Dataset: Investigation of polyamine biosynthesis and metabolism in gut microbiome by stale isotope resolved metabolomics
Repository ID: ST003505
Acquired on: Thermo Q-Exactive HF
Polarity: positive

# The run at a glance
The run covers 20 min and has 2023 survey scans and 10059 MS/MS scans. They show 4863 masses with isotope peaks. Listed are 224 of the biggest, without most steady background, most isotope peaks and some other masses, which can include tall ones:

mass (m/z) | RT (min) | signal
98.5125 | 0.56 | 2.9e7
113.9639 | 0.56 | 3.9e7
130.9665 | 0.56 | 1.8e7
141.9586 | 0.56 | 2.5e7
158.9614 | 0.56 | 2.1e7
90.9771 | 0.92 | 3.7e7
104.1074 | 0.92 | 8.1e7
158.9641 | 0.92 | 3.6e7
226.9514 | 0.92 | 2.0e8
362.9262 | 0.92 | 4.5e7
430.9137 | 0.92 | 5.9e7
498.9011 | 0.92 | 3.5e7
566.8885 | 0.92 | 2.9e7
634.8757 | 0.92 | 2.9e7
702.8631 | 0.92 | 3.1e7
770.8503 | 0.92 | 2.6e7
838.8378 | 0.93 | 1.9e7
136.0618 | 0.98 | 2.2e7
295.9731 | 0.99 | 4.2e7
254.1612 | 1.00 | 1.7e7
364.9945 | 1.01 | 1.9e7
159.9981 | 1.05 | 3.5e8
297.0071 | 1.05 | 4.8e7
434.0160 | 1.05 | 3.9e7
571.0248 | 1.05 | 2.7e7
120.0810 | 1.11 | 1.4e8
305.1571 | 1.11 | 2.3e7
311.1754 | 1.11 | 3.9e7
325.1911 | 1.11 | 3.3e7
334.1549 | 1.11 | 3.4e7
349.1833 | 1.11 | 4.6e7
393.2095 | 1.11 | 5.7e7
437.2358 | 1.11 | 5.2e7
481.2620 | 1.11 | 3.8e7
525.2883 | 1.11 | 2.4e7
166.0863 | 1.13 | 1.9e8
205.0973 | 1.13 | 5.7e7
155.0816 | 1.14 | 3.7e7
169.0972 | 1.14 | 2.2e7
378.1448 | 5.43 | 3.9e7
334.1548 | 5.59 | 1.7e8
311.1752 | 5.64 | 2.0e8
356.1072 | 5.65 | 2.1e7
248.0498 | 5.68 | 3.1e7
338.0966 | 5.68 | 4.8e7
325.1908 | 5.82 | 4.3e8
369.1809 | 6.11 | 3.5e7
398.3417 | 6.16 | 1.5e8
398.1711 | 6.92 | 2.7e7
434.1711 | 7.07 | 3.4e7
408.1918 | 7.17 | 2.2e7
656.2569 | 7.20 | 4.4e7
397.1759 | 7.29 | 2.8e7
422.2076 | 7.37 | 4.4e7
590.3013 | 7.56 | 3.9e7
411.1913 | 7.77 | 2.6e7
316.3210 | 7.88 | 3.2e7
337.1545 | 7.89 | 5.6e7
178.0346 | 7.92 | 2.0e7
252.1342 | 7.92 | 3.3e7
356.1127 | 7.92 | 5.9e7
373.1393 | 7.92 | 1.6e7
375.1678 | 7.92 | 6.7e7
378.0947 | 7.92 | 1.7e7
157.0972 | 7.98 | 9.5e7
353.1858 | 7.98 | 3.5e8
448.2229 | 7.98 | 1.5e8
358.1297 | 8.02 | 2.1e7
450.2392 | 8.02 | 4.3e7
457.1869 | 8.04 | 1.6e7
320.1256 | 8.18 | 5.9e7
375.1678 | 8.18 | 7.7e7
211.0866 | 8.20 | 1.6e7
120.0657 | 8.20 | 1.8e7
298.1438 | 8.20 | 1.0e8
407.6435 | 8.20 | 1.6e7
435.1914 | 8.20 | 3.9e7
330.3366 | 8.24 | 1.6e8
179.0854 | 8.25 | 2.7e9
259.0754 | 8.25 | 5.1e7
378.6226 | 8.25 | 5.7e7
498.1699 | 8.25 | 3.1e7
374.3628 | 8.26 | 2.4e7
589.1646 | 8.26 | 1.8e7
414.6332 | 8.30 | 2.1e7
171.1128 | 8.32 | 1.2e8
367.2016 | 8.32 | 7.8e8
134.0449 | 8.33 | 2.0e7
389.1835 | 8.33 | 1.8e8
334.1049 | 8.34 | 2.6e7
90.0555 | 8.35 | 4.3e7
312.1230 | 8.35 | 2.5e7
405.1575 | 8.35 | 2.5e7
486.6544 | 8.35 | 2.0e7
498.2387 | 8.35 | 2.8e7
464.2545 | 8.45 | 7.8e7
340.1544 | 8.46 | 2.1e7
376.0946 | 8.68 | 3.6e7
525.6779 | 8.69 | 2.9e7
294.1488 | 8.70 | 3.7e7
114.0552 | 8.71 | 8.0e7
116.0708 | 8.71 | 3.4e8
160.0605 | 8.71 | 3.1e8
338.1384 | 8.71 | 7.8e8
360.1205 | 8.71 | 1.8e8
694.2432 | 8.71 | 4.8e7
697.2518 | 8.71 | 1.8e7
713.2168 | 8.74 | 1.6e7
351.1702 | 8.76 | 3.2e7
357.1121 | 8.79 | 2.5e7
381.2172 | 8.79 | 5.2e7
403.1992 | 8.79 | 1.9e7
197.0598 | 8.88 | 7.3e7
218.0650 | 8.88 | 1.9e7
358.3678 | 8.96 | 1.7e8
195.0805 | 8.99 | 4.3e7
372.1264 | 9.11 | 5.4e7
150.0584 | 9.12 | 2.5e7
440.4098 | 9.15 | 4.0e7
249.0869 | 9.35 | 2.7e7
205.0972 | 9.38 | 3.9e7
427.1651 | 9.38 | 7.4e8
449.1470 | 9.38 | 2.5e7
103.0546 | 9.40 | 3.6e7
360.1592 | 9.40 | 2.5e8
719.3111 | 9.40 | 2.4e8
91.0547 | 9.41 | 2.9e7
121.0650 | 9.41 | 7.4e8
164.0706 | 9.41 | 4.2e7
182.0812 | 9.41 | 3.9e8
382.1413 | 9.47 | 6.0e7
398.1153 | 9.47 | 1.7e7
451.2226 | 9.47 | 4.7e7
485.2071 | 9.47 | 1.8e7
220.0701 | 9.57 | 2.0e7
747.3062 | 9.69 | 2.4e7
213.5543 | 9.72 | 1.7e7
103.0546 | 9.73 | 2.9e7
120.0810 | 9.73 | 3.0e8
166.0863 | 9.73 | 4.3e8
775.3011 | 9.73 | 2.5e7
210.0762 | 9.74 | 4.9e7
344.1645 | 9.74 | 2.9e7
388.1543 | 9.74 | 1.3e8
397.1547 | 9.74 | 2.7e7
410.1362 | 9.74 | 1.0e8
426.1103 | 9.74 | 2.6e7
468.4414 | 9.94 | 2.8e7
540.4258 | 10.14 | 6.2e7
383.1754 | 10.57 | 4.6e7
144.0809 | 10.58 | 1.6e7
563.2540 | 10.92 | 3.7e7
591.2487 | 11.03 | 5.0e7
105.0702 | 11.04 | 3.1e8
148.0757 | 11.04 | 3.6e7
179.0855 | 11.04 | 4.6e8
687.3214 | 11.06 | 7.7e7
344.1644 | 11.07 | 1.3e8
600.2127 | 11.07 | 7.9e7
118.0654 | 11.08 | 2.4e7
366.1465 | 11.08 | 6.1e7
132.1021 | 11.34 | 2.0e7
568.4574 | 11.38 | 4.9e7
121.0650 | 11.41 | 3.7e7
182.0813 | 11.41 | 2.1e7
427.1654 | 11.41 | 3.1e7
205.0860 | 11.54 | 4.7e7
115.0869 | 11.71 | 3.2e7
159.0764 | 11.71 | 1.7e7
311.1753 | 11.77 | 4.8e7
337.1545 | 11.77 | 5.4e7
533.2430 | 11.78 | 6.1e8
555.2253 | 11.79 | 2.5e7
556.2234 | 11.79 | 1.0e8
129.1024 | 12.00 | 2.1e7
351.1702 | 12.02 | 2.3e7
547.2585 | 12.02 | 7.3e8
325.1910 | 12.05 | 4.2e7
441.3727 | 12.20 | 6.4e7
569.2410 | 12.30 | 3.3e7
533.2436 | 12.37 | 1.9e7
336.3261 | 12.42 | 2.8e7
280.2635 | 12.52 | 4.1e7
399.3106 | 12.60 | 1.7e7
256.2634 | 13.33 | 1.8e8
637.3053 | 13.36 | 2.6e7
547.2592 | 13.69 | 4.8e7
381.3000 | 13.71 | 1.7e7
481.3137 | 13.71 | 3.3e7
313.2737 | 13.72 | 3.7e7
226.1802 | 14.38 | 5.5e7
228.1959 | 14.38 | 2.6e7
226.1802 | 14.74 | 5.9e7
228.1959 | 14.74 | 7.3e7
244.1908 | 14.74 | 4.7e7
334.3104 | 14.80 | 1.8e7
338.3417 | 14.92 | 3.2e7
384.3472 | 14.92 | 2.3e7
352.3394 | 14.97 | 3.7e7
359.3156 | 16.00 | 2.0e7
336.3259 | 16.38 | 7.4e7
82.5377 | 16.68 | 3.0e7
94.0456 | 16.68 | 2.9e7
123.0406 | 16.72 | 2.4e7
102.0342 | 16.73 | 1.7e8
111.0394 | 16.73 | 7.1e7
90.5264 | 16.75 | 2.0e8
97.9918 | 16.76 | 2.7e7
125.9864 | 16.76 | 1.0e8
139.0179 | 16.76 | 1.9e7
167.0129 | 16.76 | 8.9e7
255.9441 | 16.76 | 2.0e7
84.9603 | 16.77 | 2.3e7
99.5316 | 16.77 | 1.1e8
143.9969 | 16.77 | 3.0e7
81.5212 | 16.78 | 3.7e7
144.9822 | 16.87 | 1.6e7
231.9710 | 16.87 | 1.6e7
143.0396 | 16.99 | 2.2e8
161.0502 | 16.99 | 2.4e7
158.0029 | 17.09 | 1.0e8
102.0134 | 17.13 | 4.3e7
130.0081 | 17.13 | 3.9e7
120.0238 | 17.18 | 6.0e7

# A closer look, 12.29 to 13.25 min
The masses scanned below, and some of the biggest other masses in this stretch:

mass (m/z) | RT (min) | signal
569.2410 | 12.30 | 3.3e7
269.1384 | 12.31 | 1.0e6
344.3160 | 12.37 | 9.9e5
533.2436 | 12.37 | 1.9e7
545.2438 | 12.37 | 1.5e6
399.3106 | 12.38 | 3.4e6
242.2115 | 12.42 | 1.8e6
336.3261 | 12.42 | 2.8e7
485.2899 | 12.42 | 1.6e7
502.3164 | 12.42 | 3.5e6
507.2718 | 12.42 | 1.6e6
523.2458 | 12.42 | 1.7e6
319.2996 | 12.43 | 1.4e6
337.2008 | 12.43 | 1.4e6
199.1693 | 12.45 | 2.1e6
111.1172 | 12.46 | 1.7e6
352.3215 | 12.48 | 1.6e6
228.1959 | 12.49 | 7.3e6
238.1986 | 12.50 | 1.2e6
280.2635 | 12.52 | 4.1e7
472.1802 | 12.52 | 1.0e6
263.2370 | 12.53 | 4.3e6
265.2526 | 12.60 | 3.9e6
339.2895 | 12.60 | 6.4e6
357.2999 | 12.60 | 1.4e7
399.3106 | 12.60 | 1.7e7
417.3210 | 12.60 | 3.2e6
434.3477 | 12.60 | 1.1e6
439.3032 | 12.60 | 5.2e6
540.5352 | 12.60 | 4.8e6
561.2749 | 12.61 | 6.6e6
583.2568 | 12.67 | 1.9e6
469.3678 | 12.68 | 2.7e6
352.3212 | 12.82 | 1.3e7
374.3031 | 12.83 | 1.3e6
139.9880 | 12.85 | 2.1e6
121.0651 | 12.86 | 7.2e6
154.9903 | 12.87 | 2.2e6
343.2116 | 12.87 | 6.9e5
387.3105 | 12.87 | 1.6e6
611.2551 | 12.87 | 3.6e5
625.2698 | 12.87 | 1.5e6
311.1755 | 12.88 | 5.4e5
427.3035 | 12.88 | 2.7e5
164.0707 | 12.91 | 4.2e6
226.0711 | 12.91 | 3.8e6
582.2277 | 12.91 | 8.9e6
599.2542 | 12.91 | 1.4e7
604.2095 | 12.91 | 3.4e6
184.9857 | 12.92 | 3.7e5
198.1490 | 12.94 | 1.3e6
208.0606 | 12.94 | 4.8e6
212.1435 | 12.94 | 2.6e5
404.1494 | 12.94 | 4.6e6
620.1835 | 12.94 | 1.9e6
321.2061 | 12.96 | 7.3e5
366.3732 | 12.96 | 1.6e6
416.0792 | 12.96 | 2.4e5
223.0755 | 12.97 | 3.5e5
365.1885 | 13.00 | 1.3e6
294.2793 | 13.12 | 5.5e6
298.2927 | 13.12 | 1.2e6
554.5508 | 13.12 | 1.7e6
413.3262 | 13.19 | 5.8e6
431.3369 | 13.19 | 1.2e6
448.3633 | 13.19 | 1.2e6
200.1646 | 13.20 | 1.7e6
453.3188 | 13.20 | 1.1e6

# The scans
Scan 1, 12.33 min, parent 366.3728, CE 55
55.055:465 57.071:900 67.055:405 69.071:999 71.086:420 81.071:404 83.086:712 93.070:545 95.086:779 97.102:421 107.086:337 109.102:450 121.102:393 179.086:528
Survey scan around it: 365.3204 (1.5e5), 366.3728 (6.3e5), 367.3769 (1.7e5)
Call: C24H48NO+; most likely C24H47NO as [M+H]+. No structure assigned. Confidence 0.84.
Peaks:
121.102 C9H13+
109.102 C8H13+
107.086 C8H11+
97.102 C7H13+
95.086 C7H11+
93.070 C7H9+
83.086 C6H11+
81.071 C6H9+
71.086 C5H11+
69.071 C5H9+
67.055 C5H7+
57.071 C4H9+
55.055 C4H7+

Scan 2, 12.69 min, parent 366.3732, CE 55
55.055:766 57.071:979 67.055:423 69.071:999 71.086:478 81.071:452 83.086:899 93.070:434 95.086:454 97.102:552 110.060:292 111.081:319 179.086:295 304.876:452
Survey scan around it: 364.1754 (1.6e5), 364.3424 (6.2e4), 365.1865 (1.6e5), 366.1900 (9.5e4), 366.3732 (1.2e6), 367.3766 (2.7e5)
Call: C24H48NO+; most likely C24H47NO as [M+H]+. No structure assigned. Confidence 0.86. Class: Fatty Acyls.
Peaks:
111.081 C7H11O+
97.102 C7H13+
95.086 C7H11+
93.070 C7H9+
83.086 C6H11+
81.071 C6H9+
71.086 C5H11+
69.071 C5H9+
67.055 C5H7+
57.071 C4H9+
55.055 C4H7+

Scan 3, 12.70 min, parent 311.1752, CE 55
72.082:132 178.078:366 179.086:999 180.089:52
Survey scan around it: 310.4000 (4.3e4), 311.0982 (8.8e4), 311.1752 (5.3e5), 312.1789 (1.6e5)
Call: Tentatively NCCCCNC(=O)OCC1c2ccccc2-c2ccccc21 or a related isomer (C19H22N2O2, [M+H]+). Confidence 0.52.
Peaks:
179.086 C14H11+
178.078 C14H10+•
72.082 C4H10N+
Candidates for C19H22N2O2 [M+H]+, with the chance of each:
NCCCCNC(=O)OCC1c2ccccc2-c2ccccc21, p=0.46
not listed, p=0.54

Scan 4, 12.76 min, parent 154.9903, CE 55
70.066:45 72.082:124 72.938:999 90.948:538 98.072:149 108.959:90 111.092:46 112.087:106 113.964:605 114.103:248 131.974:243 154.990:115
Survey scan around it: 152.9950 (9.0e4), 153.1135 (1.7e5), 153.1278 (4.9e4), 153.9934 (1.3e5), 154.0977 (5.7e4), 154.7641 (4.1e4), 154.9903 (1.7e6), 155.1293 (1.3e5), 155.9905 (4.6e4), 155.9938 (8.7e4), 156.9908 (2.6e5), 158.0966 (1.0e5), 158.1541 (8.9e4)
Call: Unknown.

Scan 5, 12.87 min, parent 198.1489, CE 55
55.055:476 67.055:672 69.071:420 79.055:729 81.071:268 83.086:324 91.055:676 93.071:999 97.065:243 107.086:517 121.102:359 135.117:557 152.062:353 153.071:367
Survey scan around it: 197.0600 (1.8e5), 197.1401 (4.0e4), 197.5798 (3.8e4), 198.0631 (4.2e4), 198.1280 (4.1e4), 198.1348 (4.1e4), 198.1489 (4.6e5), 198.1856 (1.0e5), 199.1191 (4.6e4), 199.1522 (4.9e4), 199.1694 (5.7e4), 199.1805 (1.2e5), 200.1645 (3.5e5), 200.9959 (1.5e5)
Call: C11H20NO2+; most likely C11H19NO2 as [M+H]+. No structure assigned. Confidence 0.79.
Peaks:
135.117 C10H15+
121.102 C9H13+
107.086 C8H11+
97.065 C6H9O+
93.071 C7H9+
91.055 C7H7+
83.086 C6H11+
81.071 C6H9+
79.055 C6H7+
69.071 C5H9+
67.055 C5H7+
55.055 C4H7+

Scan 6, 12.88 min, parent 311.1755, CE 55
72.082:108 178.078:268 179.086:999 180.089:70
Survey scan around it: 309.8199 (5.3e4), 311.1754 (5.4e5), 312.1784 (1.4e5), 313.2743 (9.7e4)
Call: Tentatively NCCCCNC(=O)OCC1c2ccccc2-c2ccccc21 or a related isomer (C19H22N2O2, [M+H]+). Confidence 0.52.
Peaks:
179.086 C14H11+
178.078 C14H10+•
72.082 C4H10N+
Candidates for C19H22N2O2 [M+H]+, with the chance of each:
NCCCCNC(=O)OCC1c2ccccc2-c2ccccc21, p=0.46
not listed, p=0.54

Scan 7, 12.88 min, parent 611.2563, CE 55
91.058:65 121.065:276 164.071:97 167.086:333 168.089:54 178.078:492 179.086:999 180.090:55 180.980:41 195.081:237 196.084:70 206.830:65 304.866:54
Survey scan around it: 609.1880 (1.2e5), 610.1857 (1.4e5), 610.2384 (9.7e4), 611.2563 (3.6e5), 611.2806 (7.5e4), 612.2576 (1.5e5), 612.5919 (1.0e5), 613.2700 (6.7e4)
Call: Ion formula probably C39H35N2O5+. Confidence 0.51.
Peaks:
195.081 C14H11O+
179.086 C14H11+
178.078 C14H10+•
167.086 C13H11+
164.071 C9H10NO2+
121.065 C8H9O+

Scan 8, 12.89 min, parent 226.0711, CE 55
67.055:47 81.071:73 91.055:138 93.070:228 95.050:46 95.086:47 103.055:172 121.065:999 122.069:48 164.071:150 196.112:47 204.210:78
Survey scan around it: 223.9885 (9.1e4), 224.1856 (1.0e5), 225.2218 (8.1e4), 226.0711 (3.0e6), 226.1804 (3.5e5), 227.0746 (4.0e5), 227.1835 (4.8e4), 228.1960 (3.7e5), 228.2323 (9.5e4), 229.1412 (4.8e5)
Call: C10H12NO5+; most likely C10H11NO5 as [M+H]+. No structure assigned. Confidence 0.74.
Peaks:
164.071 C9H10NO2+
121.065 C8H9O+
103.055 C8H7+
95.086 C7H11+
95.050 C6H7O+
93.070 C7H9+
91.055 C7H7+
81.071 C6H9+
67.055 C5H7+
Candidates for C10H11NO5 [M+H]+, with the chance of each:
carboxy-[2-(4-hydroxyphenyl)ethyl]carbamic acid, O=C(O)N(CCc1ccc(O)cc1)C(=O)O, p=0.13
not listed, p=0.87

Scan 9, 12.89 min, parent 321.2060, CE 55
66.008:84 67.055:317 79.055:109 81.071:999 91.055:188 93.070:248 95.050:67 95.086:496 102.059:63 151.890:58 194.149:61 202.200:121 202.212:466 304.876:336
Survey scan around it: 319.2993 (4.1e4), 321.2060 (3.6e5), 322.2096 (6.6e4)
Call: Composition C19H29O4+; not identified further. Confidence 0.99.
Peaks:
95.086 C7H11+
95.050 C6H7O+
93.070 C7H9+
91.055 C7H7+
81.071 C6H9+
79.055 C6H7+
67.055 C5H7+

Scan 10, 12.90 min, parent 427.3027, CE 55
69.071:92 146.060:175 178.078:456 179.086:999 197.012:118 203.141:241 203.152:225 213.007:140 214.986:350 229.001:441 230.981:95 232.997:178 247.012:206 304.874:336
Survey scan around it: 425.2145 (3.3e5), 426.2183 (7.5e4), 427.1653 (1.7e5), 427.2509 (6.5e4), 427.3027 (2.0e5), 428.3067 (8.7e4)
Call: Fragments with one fitting formula: 146.060 C9H8NO+. The spectrum may be mixed.

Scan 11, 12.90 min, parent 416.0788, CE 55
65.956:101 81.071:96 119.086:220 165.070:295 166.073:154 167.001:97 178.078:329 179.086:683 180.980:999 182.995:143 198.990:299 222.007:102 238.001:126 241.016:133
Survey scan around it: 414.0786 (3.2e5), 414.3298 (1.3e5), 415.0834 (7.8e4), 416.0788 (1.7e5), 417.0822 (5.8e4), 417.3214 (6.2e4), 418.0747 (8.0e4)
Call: Fragments with one fitting formula: 166.073 C6H8N5O+, 119.086 C9H11+, 81.071 C6H9+. Tentative formulas, best first: C14H19N5O6PS+, score 0.30.

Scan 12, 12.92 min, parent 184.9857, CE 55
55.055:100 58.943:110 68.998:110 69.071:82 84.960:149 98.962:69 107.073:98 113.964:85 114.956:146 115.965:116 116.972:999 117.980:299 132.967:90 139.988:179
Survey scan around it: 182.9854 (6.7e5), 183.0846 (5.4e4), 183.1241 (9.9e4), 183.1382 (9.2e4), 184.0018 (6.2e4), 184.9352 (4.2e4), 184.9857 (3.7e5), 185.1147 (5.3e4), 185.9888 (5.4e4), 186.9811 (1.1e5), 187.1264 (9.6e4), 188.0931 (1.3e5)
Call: Reads as inorganic or metal-containing ion. Confidence 0.80.

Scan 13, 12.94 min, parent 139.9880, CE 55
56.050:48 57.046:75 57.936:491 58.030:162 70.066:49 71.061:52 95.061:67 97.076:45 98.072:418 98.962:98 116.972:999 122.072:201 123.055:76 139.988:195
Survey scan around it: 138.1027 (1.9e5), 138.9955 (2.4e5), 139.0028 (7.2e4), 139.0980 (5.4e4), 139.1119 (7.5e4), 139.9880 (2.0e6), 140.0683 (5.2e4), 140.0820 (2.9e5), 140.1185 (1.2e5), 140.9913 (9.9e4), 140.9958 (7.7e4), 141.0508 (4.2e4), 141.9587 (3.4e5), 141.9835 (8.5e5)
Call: No annotation.

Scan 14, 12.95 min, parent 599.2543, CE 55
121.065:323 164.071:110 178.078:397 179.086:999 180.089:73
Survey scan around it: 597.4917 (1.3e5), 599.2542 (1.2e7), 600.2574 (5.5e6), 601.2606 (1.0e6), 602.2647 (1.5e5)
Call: Ion formula probably C38H35N2O5+. Confidence 0.66.
Peaks:
179.086 C14H11+
178.078 C14H10+•
164.071 C9H10NO2+
121.065 C8H9O+
Candidates for C38H31NO5 [M+NH4]+, with the chance of each:
O=C(NCCc1ccc(OC(=O)OCC2c3ccccc3-c3ccccc32)cc1)OCC1c2ccccc2-c2ccccc21 (in silico), p=0.13
not listed, p=0.87

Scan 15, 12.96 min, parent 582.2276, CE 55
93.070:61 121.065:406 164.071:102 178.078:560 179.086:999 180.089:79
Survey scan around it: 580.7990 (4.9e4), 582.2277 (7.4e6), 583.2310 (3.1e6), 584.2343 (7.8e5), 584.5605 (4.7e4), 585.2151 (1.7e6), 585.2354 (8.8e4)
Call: Comes out with scan 14, and together they fit one molecule, C38H31NO5, as [M+NH4]+ there and [M+H]+ here. That would make the ion C38H32NO5+.
Peaks:
179.086 C14H11+
178.078 C14H10+•
164.071 C9H10NO2+
121.065 C8H9O+
93.070 C7H9+

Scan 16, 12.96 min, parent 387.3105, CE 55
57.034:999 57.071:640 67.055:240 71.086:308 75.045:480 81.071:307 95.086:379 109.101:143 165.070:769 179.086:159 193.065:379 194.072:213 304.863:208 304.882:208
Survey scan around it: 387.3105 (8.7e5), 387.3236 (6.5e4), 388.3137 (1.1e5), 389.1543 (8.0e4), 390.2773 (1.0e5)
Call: C22H43O5+; most likely C22H42O5 as [M+H]+. No structure assigned. Confidence 0.88. Class: Glycerolipids.
Peaks:
109.101 C8H13+
95.086 C7H11+
81.071 C6H9+
75.045 C3H7O2+
71.086 C5H11+
67.055 C5H7+
57.071 C4H9+
57.034 C3H5O+

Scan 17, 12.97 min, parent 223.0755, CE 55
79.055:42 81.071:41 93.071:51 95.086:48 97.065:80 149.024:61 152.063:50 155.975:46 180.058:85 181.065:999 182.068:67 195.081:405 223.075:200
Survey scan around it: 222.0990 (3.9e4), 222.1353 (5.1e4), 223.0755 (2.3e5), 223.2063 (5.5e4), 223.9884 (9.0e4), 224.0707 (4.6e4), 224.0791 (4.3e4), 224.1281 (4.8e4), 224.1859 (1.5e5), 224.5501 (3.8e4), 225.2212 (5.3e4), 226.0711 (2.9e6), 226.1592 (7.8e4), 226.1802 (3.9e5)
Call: Composition C15H11O2+; not identified further. Confidence 1.00.
Peaks:
223.075 C15H11O2+ (precursor)
195.081 C14H11O+
181.065 C13H9O+

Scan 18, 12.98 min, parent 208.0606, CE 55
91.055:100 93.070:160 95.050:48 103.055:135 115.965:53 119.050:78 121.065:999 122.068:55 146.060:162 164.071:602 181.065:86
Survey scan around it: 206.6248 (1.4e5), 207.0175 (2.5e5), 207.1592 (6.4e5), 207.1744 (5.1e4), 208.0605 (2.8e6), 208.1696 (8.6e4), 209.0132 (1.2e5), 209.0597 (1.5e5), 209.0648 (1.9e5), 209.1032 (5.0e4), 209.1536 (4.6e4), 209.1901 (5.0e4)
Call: Appears at about the same time as scan 8, and together they fit one molecule, C10H11NO5, as [M+H]+ there and [M+H-H2O]+ here. The ion is then C10H10NO4+.
Peaks:
164.071 C9H10NO2+
146.060 C9H8NO+
121.065 C8H9O+
119.050 C8H7O+
103.055 C8H7+
95.050 C6H7O+
93.070 C7H9+
91.055 C7H7+

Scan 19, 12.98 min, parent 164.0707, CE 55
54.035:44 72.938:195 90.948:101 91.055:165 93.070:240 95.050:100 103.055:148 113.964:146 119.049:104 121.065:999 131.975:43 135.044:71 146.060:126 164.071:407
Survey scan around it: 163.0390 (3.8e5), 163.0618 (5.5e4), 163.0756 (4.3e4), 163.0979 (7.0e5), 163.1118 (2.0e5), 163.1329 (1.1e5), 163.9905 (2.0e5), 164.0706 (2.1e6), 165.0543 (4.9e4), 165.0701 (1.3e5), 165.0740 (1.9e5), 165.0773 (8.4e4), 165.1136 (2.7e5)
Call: Appears at about the same time as scan 8, which has this ion among its fragments, so it may be a piece formed before the scan. Going by this scan only: Composition C9H10NO2+; not identified further. Confidence 1.00.
Peaks:
164.071 C9H10NO2+ (precursor)
146.060 C9H8NO+
135.044 C8H7O2+
121.065 C8H9O+
119.049 C8H7O+
103.055 C8H7+
95.050 C6H7O+
93.070 C7H9+
91.055 C7H7+
54.035 C3H4N+

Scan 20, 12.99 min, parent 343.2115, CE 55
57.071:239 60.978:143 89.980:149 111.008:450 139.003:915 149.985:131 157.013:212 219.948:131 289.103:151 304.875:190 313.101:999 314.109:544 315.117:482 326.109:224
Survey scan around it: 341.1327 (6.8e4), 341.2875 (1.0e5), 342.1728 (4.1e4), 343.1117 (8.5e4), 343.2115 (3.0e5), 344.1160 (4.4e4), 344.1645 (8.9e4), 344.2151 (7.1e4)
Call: Composition C18H31O6+; not identified further. This scan alone may not settle the call.

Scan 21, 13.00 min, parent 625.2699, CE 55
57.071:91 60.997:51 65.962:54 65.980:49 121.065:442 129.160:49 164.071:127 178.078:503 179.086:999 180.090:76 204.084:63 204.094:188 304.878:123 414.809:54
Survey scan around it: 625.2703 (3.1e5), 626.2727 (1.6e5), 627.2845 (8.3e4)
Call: Tentative formulas, best first: C38H39F2N2O2S+, score 0.53. If right, neutral C38H38F2N2O2S, [M+H]+. Assuming C38H39F2N2O2S+: fragments: 164.071 C9H10NO2+, 121.065 C8H9O+, 57.071 C4H9+.

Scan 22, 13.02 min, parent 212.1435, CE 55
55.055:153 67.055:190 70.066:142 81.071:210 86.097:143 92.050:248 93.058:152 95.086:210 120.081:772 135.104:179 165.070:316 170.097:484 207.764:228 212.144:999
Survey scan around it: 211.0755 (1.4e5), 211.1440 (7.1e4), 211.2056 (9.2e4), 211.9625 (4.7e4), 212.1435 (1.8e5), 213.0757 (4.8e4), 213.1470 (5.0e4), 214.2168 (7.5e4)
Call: Ion formula probably C15H18N+. Confidence 0.81.
Peaks:
212.144 C15H18N+ (precursor)
170.097 C12H12N+
135.104 C9H13N+•
120.081 C8H10N+
95.086 C7H11+
93.058 C6H7N+•
92.050 C6H6N+
86.097 C5H12N+
81.071 C6H9+
70.066 C4H8N+
67.055 C5H7+
55.055 C4H7+

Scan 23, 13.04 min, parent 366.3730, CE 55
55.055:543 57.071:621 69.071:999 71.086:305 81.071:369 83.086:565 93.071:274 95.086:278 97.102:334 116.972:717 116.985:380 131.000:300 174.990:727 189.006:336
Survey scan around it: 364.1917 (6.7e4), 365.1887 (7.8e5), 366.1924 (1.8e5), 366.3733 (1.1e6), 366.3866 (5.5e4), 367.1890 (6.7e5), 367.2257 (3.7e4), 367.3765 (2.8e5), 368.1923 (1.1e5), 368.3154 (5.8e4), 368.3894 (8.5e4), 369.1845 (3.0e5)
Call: C24H48NO+; most likely C24H47NO as [M+H]+. No structure assigned. Confidence 0.82. Class: Fatty Acyls.
Peaks:
97.102 C7H13+
95.086 C7H11+
93.071 C7H9+
83.086 C6H11+
81.071 C6H9+
71.086 C5H11+
69.071 C5H9+
57.071 C4H9+
55.055 C4H7+

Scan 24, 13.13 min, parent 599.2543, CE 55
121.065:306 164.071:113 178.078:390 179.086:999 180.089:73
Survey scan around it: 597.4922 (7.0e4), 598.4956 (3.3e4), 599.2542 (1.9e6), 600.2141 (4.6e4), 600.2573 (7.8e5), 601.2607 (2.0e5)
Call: Comes out with scan 15, and together they fit one molecule, C38H31NO5, as [M+H]+ there and [M+NH4]+ here. The ion is then C38H35N2O5+.
Peaks:
179.086 C14H11+
178.078 C14H10+•
164.071 C9H10NO2+
121.065 C8H9O+
Candidates for C38H31NO5 [M+NH4]+, with the chance of each:
O=C(NCCc1ccc(OC(=O)OCC2c3ccccc3-c3ccccc32)cc1)OCC1c2ccccc2-c2ccccc21 (in silico), p=0.13
not listed, p=0.87

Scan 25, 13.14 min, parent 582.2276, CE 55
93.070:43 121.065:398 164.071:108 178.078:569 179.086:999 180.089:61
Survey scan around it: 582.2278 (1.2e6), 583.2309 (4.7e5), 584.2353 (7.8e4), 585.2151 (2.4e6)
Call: Elutes with scan 14, and the two masses fit one molecule, C38H31NO5, as [M+NH4]+ there and [M+H]+ here. The ion is then C38H32NO5+.
Peaks:
179.086 C14H11+
178.078 C14H10+•
164.071 C9H10NO2+
121.065 C8H9O+
93.070 C7H9+

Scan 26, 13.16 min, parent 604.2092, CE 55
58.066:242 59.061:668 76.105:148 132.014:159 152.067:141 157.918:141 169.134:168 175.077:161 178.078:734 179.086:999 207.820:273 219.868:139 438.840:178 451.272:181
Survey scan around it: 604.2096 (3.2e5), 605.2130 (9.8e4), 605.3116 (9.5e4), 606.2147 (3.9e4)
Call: Elutes with scan 15, and the two masses fit one molecule, C38H31NO5, as [M+H]+ there and [M+Na]+ here. The ion is then C38H31NNaO5+.

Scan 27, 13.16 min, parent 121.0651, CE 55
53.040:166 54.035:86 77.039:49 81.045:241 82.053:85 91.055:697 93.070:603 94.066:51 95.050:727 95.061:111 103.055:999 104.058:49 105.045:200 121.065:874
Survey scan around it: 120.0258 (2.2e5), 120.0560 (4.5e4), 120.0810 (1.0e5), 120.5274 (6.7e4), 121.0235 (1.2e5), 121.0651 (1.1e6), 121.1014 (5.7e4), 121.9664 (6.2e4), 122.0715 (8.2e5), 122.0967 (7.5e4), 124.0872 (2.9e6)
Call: Composition C8H9O+; not identified further. May be an in-source fragment. Confidence 1.00.
Peaks:
121.065 C8H9O+ (precursor)
103.055 C8H7+
95.050 C6H7O+
93.070 C7H9+
91.055 C7H7+
77.039 C6H5+
53.040 C4H5+

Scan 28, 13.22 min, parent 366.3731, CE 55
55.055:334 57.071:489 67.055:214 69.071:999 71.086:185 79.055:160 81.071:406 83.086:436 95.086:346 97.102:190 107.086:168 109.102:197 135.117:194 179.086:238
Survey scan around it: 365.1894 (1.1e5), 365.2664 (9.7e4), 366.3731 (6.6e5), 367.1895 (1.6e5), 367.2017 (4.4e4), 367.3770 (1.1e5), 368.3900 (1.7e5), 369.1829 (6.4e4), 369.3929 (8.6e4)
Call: Composition C24H48NO+; not identified further. Confidence 1.00. Class: Fatty Acyls.
Peaks:
135.117 C10H15+
109.102 C8H13+
107.086 C8H11+
97.102 C7H13+
95.086 C7H11+
83.086 C6H11+
81.071 C6H9+
79.055 C6H7+
71.086 C5H11+
69.071 C5H9+
67.055 C5H7+
57.071 C4H9+
55.055 C4H7+

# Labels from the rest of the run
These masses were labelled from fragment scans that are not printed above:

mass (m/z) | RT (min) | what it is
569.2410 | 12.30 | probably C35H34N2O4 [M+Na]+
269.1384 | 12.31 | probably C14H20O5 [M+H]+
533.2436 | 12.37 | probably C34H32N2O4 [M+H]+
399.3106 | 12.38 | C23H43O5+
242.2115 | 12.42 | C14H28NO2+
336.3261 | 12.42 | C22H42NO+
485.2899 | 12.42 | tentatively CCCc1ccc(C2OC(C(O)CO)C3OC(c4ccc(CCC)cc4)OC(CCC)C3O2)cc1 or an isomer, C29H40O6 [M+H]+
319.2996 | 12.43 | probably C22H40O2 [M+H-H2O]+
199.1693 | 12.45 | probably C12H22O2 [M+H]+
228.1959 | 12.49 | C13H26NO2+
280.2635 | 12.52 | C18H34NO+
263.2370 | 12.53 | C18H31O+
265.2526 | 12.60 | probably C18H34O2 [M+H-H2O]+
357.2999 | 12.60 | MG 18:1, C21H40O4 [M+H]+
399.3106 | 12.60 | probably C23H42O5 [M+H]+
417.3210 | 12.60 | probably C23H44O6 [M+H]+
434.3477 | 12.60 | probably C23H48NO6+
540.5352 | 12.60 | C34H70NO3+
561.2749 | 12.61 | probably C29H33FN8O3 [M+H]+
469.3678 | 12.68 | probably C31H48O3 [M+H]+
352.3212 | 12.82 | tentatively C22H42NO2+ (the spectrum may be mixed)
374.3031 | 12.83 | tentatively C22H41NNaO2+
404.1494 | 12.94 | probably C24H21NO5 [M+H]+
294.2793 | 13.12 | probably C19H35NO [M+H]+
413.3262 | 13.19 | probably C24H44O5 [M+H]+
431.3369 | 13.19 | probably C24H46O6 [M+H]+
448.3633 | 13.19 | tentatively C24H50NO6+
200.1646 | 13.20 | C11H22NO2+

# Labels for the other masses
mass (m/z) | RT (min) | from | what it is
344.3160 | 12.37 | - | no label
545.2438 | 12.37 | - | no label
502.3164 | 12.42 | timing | probably [M+NH4]+ of the molecule that gives 485.2899 (C29H40O6)
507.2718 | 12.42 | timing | probably [M+Na]+ of the molecule that gives 485.2899 (C29H40O6)
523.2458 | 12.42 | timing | probably [M+K]+ of the molecule that gives 485.2899 (C29H40O6)
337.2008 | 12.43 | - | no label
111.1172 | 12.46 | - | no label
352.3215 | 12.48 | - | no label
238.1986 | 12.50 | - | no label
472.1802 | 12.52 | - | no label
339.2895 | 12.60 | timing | probably [M+H-H2O]+ of the molecule that gives 357.2999 (MG 18:1)
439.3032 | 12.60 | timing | probably [M+Na]+ of the molecule that gives 417.3210 (C23H44O6)
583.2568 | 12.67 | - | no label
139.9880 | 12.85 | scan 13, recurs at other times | no label (perhaps background, or a peak's tail)
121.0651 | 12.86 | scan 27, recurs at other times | C8H9O+ (perhaps background, or a peak's tail)
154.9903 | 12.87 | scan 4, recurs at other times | no label (perhaps background, or a peak's tail)
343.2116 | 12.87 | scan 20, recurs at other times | probably C18H31O6+ (perhaps background, or a peak's tail)
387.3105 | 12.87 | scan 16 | probably C22H42O5 [M+H]+
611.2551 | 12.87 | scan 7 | tentatively C39H35N2O5+
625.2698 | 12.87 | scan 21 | no label
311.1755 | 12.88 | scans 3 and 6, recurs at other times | tentatively NCCCCNC(=O)OCC1c2ccccc2-c2ccccc21 or an isomer, C19H22N2O2 [M+H]+ (perhaps background, or a peak's tail)
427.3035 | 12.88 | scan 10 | no label
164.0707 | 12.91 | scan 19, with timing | C9H10NO2+, probably an in-source fragment of the molecule that gives 582.2277 (C38H31NO5)
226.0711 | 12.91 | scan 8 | probably C10H11NO5 [M+H]+
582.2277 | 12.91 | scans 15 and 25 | probably C38H31NO5 [M+H]+
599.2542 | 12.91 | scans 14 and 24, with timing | probably [M+NH4]+ of the molecule that gives 582.2277 (C38H31NO5)
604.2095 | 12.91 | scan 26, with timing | probably [M+Na]+ of the molecule that gives 582.2277 (C38H31NO5)
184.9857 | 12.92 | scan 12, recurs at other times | probably an inorganic or metal-containing ion (perhaps background, or a peak's tail)
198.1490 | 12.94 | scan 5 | probably C11H19NO2 [M+H]+
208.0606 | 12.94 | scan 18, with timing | probably [M+H-H2O]+ of the molecule that gives 226.0711 (C10H11NO5)
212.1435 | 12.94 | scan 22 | tentatively C15H18N+
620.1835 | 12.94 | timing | probably [M+K]+ of the molecule that gives 582.2277 (C38H31NO5)
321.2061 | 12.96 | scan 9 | C19H29O4+
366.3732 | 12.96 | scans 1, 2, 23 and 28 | probably C24H47NO [M+H]+
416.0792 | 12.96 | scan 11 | no label
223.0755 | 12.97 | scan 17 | C15H11O2+
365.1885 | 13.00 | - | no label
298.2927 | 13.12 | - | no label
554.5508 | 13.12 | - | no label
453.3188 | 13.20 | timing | probably [M+Na]+ of the molecule that gives 431.3369 (C24H46O6)

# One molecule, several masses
- At 12.42 min, 4 masses probably come from one molecule, tentatively CCCc1ccc(C2OC(C(O)CO)C3OC(c4ccc(CCC)cc4)OC(CCC)C3O2)cc1 or an isomer (C29H40O6): 485.2899 [M+H]+, 507.2718 [M+Na]+, 502.3164 [M+NH4]+ and 523.2458 [M+K]+.
- At 12.60 min, 2 masses probably come from one molecule, MG 18:1 (C21H40O4): 357.2999 [M+H]+ and 339.2895 [M+H-H2O]+.
- At 12.60 min, 2 masses probably come from one molecule, C23H44O6: 417.3210 [M+H]+ and 439.3032 [M+Na]+.
- At 12.91 min, 5 masses probably come from one molecule, C38H31NO5: 582.2277 [M+H]+, 604.2095 [M+Na]+, 599.2542 [M+NH4]+, 620.1835 [M+K]+ and 164.0707 fragment.
- At 12.91 min, 2 masses probably come from one molecule, C10H11NO5: 226.0711 [M+H]+ and 208.0606 [M+H-H2O]+.
- At 13.19 min, 2 masses probably come from one molecule, C24H46O6: 431.3369 [M+H]+ and 453.3188 [M+Na]+.